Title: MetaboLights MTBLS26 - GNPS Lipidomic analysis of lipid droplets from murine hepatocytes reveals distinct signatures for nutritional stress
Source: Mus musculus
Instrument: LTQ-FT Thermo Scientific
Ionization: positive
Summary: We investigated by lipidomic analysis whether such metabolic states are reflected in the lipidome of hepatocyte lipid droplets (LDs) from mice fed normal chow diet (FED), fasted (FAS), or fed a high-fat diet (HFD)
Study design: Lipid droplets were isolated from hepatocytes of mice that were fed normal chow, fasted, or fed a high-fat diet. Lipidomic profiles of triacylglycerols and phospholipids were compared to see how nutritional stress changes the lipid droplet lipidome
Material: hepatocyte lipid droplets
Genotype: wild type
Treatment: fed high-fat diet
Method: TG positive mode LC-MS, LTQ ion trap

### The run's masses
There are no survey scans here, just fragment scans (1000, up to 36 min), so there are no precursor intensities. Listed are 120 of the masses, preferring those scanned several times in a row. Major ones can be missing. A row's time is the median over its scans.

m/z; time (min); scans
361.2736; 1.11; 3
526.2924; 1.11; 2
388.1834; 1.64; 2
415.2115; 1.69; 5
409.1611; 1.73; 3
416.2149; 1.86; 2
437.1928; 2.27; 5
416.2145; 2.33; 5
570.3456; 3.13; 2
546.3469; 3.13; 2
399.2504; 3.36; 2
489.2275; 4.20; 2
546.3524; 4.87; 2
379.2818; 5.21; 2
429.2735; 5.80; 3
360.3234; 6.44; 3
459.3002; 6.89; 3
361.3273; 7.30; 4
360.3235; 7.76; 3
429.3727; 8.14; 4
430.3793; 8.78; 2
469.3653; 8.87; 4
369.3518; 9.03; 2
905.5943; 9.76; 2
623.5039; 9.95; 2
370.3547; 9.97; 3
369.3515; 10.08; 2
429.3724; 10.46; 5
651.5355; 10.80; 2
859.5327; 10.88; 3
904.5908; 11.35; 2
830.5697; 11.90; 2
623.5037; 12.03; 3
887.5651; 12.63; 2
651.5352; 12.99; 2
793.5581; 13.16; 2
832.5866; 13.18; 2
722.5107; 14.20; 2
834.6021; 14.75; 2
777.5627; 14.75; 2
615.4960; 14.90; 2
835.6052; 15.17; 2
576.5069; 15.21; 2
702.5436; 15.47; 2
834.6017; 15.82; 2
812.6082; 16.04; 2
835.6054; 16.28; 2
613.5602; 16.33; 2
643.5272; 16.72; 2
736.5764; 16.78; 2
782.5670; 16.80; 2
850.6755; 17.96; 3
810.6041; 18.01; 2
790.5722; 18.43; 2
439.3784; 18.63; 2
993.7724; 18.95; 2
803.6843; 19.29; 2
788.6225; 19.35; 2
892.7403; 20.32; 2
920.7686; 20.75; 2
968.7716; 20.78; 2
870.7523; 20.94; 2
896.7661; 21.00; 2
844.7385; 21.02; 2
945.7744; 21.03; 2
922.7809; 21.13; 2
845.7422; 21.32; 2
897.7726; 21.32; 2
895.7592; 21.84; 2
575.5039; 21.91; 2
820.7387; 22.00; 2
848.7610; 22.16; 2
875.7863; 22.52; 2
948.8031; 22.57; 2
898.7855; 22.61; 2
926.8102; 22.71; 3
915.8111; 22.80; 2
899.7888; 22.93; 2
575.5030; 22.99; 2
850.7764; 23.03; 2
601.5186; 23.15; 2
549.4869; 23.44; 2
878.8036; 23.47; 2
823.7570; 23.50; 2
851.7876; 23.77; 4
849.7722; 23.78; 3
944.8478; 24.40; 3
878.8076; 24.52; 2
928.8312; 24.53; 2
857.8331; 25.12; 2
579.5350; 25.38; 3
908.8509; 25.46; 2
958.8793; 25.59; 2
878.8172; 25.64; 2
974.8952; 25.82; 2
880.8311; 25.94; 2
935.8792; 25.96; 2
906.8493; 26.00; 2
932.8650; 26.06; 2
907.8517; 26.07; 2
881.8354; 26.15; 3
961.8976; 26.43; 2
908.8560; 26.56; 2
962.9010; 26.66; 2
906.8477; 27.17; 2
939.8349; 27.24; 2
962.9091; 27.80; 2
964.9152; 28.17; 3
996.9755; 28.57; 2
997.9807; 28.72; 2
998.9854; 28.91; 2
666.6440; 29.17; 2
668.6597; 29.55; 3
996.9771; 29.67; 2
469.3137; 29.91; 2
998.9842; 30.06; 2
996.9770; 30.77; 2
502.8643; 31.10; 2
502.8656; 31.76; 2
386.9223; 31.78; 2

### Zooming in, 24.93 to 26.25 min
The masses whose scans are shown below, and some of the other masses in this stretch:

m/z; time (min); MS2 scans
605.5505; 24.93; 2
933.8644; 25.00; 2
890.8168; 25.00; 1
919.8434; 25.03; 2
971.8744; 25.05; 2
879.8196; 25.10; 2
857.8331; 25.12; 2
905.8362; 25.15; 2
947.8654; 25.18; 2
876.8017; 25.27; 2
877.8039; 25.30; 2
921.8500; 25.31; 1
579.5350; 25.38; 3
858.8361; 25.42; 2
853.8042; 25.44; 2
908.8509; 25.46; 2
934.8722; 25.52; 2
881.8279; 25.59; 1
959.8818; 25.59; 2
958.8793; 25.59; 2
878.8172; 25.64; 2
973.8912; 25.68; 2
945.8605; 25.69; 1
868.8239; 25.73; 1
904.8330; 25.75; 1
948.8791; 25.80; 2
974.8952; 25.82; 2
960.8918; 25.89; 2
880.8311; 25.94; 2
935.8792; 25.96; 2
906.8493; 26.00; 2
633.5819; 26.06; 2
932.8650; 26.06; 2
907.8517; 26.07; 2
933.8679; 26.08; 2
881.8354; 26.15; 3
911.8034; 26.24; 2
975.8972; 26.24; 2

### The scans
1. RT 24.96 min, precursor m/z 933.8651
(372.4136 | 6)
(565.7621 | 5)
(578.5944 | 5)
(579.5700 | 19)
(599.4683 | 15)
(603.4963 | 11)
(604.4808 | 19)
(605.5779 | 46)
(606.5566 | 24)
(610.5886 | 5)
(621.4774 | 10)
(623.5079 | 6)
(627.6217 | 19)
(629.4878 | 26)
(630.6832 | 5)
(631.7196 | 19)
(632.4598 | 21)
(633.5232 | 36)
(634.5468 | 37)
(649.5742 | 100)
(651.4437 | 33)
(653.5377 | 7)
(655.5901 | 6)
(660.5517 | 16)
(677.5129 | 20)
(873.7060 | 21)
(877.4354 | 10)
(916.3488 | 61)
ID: Tentative composition C58H113N2O6+. Another ion of the same compound would help confirm this. Some main peaks are unassigned, so the spectrum may be mixed.

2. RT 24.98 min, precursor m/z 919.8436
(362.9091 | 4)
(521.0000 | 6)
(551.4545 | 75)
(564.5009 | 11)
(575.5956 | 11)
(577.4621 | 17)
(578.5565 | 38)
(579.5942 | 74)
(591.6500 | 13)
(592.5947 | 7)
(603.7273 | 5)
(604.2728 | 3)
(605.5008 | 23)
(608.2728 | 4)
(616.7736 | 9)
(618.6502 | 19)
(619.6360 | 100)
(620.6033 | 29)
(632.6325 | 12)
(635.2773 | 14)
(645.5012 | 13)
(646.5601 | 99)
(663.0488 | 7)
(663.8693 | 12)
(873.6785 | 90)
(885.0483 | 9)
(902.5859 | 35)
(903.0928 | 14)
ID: Tentative composition C57H111N2O6+. Another ion of the same compound would help confirm this. Confidence 0.63.
Fragment ions:
632.6325 C42H82NO2+
620.6033 C40H78NO3+
619.6360 C42H83O2+
618.6502 C42H84NO+
591.6500 C40H83N2+
564.5009 C35H66NO4+

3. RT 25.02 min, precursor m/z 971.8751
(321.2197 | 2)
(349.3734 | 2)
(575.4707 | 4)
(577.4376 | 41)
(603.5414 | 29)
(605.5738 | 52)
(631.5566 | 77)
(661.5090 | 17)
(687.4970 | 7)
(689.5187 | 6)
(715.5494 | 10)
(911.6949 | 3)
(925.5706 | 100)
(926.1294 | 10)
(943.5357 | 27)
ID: Tentative composition C61H115N2O6+. Another ion of the same compound would help confirm this. Confidence 0.56.
Fragment ions:
661.5090 C39H69N2O6+
631.5566 C36H75N2O6+
603.5414 C38H71N2O3+
575.4707 C36H63O5+

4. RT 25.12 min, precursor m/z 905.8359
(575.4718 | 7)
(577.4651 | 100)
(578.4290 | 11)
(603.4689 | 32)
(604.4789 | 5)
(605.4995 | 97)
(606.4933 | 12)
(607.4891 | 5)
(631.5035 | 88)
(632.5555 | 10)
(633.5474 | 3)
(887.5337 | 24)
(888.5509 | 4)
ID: Tentative composition C57H110NO6+. The selected precursor is its M+1 isotope peak. Confidence 0.56.

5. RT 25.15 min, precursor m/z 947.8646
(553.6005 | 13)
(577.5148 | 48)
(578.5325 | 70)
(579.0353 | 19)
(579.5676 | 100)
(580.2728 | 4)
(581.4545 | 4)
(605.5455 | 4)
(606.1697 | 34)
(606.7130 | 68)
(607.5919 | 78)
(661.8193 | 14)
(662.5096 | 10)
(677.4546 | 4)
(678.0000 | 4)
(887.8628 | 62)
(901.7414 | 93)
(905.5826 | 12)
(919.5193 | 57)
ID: Tentative composition C59H115N2O6+. Another ion of the same compound would help confirm this. Confidence 0.61.
Fragment ions:
579.5676 C38H75O3+
553.6005 C36H77N2O+

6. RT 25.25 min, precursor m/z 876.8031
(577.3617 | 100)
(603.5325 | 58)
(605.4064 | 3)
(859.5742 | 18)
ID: Tentative composition C55H106NO6+. Some main peaks are unassigned, so the spectrum may be mixed.

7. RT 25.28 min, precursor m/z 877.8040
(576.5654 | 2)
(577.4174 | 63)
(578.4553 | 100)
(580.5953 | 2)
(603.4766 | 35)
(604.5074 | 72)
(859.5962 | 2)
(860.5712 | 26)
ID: Tentative composition C55H106NO6+.

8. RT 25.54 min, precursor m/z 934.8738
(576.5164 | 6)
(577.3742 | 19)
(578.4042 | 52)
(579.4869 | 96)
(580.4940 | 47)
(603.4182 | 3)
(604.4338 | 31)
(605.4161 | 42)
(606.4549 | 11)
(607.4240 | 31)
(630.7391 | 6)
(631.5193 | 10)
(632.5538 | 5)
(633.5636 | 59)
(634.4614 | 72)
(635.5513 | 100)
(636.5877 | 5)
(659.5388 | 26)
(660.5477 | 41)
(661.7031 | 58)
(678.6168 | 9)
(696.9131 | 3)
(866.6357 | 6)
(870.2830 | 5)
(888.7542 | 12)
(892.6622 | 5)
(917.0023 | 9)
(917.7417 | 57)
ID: Tentative composition C59H116NO6+. A better scan would help confirm this. Some main peaks are unassigned, so the spectrum may be mixed.

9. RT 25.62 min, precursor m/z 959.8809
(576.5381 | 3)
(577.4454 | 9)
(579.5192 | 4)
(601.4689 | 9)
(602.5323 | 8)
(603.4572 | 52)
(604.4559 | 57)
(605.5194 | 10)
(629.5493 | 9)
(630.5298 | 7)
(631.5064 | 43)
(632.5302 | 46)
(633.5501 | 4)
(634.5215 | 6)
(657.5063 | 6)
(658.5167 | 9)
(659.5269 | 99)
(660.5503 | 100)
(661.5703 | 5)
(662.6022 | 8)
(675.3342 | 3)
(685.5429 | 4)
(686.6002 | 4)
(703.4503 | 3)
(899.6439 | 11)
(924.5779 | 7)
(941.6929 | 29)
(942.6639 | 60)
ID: Tentative composition C61H116NO6+. The selected precursor is its M+1 isotope peak.

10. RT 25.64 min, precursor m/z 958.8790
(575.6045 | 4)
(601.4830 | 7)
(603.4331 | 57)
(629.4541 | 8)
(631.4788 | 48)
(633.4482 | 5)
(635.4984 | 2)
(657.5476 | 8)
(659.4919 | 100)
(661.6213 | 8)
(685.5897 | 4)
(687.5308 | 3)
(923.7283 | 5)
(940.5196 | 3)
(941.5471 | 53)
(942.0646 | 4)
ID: Tentative composition C61H116NO6+. Some main peaks are unassigned, so the spectrum may be mixed.

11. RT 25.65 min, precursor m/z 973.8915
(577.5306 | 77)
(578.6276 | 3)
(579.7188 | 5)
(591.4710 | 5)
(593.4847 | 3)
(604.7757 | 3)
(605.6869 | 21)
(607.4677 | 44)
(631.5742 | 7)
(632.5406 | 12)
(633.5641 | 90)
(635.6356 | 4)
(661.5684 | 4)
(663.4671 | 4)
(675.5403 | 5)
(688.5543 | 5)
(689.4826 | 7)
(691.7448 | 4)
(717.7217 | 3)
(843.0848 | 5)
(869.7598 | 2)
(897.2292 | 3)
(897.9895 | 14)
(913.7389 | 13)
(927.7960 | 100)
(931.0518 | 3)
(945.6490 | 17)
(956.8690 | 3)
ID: Tentative composition C61H117N2O6+. Another ion of the same compound would help confirm this. Confidence 0.69.
Fragment ions:
691.7448 C46H95N2O+
635.6356 C42H83O3+
631.5742 C40H75N2O3+
607.4677 C35H63N2O6+
591.4710 C35H63N2O5+
577.5306 C36H69N2O3+

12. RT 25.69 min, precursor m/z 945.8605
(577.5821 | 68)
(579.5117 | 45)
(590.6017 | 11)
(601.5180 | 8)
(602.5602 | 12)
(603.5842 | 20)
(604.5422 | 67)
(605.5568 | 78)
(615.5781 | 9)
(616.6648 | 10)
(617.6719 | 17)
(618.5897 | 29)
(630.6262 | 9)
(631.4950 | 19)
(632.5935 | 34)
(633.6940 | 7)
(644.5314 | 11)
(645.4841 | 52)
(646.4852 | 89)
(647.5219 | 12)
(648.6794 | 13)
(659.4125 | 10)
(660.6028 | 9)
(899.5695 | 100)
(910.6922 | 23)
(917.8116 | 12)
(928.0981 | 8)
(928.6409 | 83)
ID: Tentative composition C59H113N2O6+. Another ion of the same compound would help confirm this. Confidence 0.58.
Fragment ions:
647.5219 C40H71O6+
633.6940 C44H89O+
632.5935 C41H78NO3+
617.6719 C42H85N2+
615.5781 C40H75N2O2+
605.5568 C38H73N2O3+
603.5842 C39H75N2O2+
579.5117 C35H67N2O4+

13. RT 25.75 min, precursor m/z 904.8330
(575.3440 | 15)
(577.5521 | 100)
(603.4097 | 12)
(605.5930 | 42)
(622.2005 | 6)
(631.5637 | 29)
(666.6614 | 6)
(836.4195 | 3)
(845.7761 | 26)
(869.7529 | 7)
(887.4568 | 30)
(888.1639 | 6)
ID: Tentative composition C57H110NO6+. A better scan would help confirm this. Confidence 0.87.
Fragment ions:
631.5637 C41H75O4+
577.5521 C38H73O3+

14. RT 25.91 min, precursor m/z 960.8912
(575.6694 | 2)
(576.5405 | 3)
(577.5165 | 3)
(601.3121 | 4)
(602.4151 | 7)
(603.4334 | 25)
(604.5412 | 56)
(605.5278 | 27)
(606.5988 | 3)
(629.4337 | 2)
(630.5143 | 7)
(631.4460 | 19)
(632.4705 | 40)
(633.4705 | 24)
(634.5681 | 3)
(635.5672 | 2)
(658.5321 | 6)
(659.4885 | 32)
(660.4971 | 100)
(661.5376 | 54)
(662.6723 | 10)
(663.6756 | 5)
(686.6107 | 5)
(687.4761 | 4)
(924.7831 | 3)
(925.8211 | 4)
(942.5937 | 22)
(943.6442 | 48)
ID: Tentative composition C61H118NO6+. Some main peaks are unassigned, so the spectrum may be mixed.

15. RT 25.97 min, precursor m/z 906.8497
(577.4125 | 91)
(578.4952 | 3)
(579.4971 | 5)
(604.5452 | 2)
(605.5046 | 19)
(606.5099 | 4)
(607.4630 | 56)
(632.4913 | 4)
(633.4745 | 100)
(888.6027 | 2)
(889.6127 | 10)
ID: Tentative composition C57H112NO6+. A better scan would help confirm this. Some main peaks are unassigned, so the spectrum may be mixed.

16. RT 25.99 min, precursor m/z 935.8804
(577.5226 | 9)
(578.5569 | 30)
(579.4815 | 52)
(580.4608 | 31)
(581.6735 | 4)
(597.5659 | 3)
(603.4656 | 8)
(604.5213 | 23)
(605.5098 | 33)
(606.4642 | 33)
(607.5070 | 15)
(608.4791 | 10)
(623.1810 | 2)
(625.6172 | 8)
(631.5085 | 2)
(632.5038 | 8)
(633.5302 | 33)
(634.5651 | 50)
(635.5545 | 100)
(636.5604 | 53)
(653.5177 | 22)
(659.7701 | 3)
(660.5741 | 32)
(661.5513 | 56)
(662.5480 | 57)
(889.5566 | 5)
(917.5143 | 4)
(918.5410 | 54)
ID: Tentative composition C58H115N2O6+. Another ion of the same compound would help confirm this. Some main peaks are unassigned, so the spectrum may be mixed.

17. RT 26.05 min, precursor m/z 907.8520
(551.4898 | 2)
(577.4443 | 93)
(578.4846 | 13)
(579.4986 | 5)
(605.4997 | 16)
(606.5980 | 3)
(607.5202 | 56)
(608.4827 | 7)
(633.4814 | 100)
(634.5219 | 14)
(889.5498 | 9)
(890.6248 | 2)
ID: Tentative composition C57H112NO6+. The selected precursor is its M+1 isotope peak.

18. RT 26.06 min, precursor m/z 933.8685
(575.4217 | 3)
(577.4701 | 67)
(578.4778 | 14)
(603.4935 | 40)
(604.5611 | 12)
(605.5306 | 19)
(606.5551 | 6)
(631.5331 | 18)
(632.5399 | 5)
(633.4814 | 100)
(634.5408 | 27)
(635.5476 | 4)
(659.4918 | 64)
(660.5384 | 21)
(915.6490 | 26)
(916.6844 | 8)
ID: Tentative composition C59H114NO6+. The selected precursor is its M+1 isotope peak.

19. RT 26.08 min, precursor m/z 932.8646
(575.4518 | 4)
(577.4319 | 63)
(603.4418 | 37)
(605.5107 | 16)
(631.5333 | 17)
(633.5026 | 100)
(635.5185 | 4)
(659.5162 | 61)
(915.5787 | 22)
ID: Tentative composition C59H114NO6+. A better scan would help confirm this. Some main peaks are unassigned, so the spectrum may be mixed.

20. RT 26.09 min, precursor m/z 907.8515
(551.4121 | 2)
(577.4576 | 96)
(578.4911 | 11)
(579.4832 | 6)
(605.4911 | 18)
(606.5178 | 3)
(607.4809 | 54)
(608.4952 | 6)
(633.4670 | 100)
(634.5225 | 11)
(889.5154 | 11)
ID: Tentative composition C57H112NO6+. The selected precursor is its M+1 isotope peak.

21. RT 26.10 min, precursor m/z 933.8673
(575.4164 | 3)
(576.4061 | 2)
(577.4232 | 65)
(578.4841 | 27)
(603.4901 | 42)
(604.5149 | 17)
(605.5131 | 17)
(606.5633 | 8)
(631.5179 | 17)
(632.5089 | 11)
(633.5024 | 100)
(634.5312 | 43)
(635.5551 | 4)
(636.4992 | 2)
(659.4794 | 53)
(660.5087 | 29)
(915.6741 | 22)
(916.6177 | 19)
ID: Tentative composition C59H114NO6+. The selected precursor is its M+1 isotope peak.

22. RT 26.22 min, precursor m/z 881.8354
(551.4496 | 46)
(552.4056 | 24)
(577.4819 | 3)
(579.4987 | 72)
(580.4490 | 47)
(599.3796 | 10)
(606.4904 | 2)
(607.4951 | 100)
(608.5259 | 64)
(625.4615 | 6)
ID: Tentative composition C55H110NO6+. The selected precursor is its M+1 isotope peak.

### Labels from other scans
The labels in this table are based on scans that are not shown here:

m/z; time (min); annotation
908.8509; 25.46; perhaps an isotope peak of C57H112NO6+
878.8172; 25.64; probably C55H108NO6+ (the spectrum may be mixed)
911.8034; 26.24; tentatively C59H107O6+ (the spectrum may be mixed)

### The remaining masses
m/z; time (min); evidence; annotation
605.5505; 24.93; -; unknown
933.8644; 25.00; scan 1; tentatively C58H113N2O6+ (the spectrum may be mixed)
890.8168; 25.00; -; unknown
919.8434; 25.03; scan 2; tentatively C57H111N2O6+
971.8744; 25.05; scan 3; tentatively C61H115N2O6+
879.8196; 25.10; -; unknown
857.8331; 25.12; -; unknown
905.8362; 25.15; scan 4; perhaps an isotope peak of C57H110NO6+
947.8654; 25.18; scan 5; tentatively C59H115N2O6+
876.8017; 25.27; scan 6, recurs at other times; tentatively C55H106NO6+ (the spectrum may be mixed) (perhaps background, or a peak's tail)
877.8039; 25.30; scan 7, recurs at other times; perhaps an isotope peak of C55H106NO6+ (perhaps background, or a peak's tail)
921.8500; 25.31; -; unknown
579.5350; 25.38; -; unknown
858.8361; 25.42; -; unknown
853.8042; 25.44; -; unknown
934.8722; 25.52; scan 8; tentatively C59H116NO6+ (the spectrum may be mixed)
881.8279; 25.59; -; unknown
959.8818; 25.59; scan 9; perhaps an isotope peak of C61H116NO6+
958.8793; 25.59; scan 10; tentatively C61H116NO6+ (the spectrum may be mixed)
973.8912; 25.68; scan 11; tentatively C61H117N2O6+
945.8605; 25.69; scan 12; tentatively C59H113N2O6+
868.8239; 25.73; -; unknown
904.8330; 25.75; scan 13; tentatively C57H110NO6+
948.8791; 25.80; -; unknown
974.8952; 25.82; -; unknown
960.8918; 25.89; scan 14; tentatively C61H118NO6+ (the spectrum may be mixed)
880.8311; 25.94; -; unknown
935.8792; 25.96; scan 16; tentatively C58H115N2O6+ (the spectrum may be mixed)
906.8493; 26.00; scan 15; tentatively C57H112NO6+ (the spectrum may be mixed)
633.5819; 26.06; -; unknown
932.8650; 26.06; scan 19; tentatively C59H114NO6+ (the spectrum may be mixed)
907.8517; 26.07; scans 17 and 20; perhaps an isotope peak of C57H112NO6+
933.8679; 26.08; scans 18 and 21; perhaps an isotope peak of C59H114NO6+
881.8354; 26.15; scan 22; perhaps an isotope peak of C55H110NO6+
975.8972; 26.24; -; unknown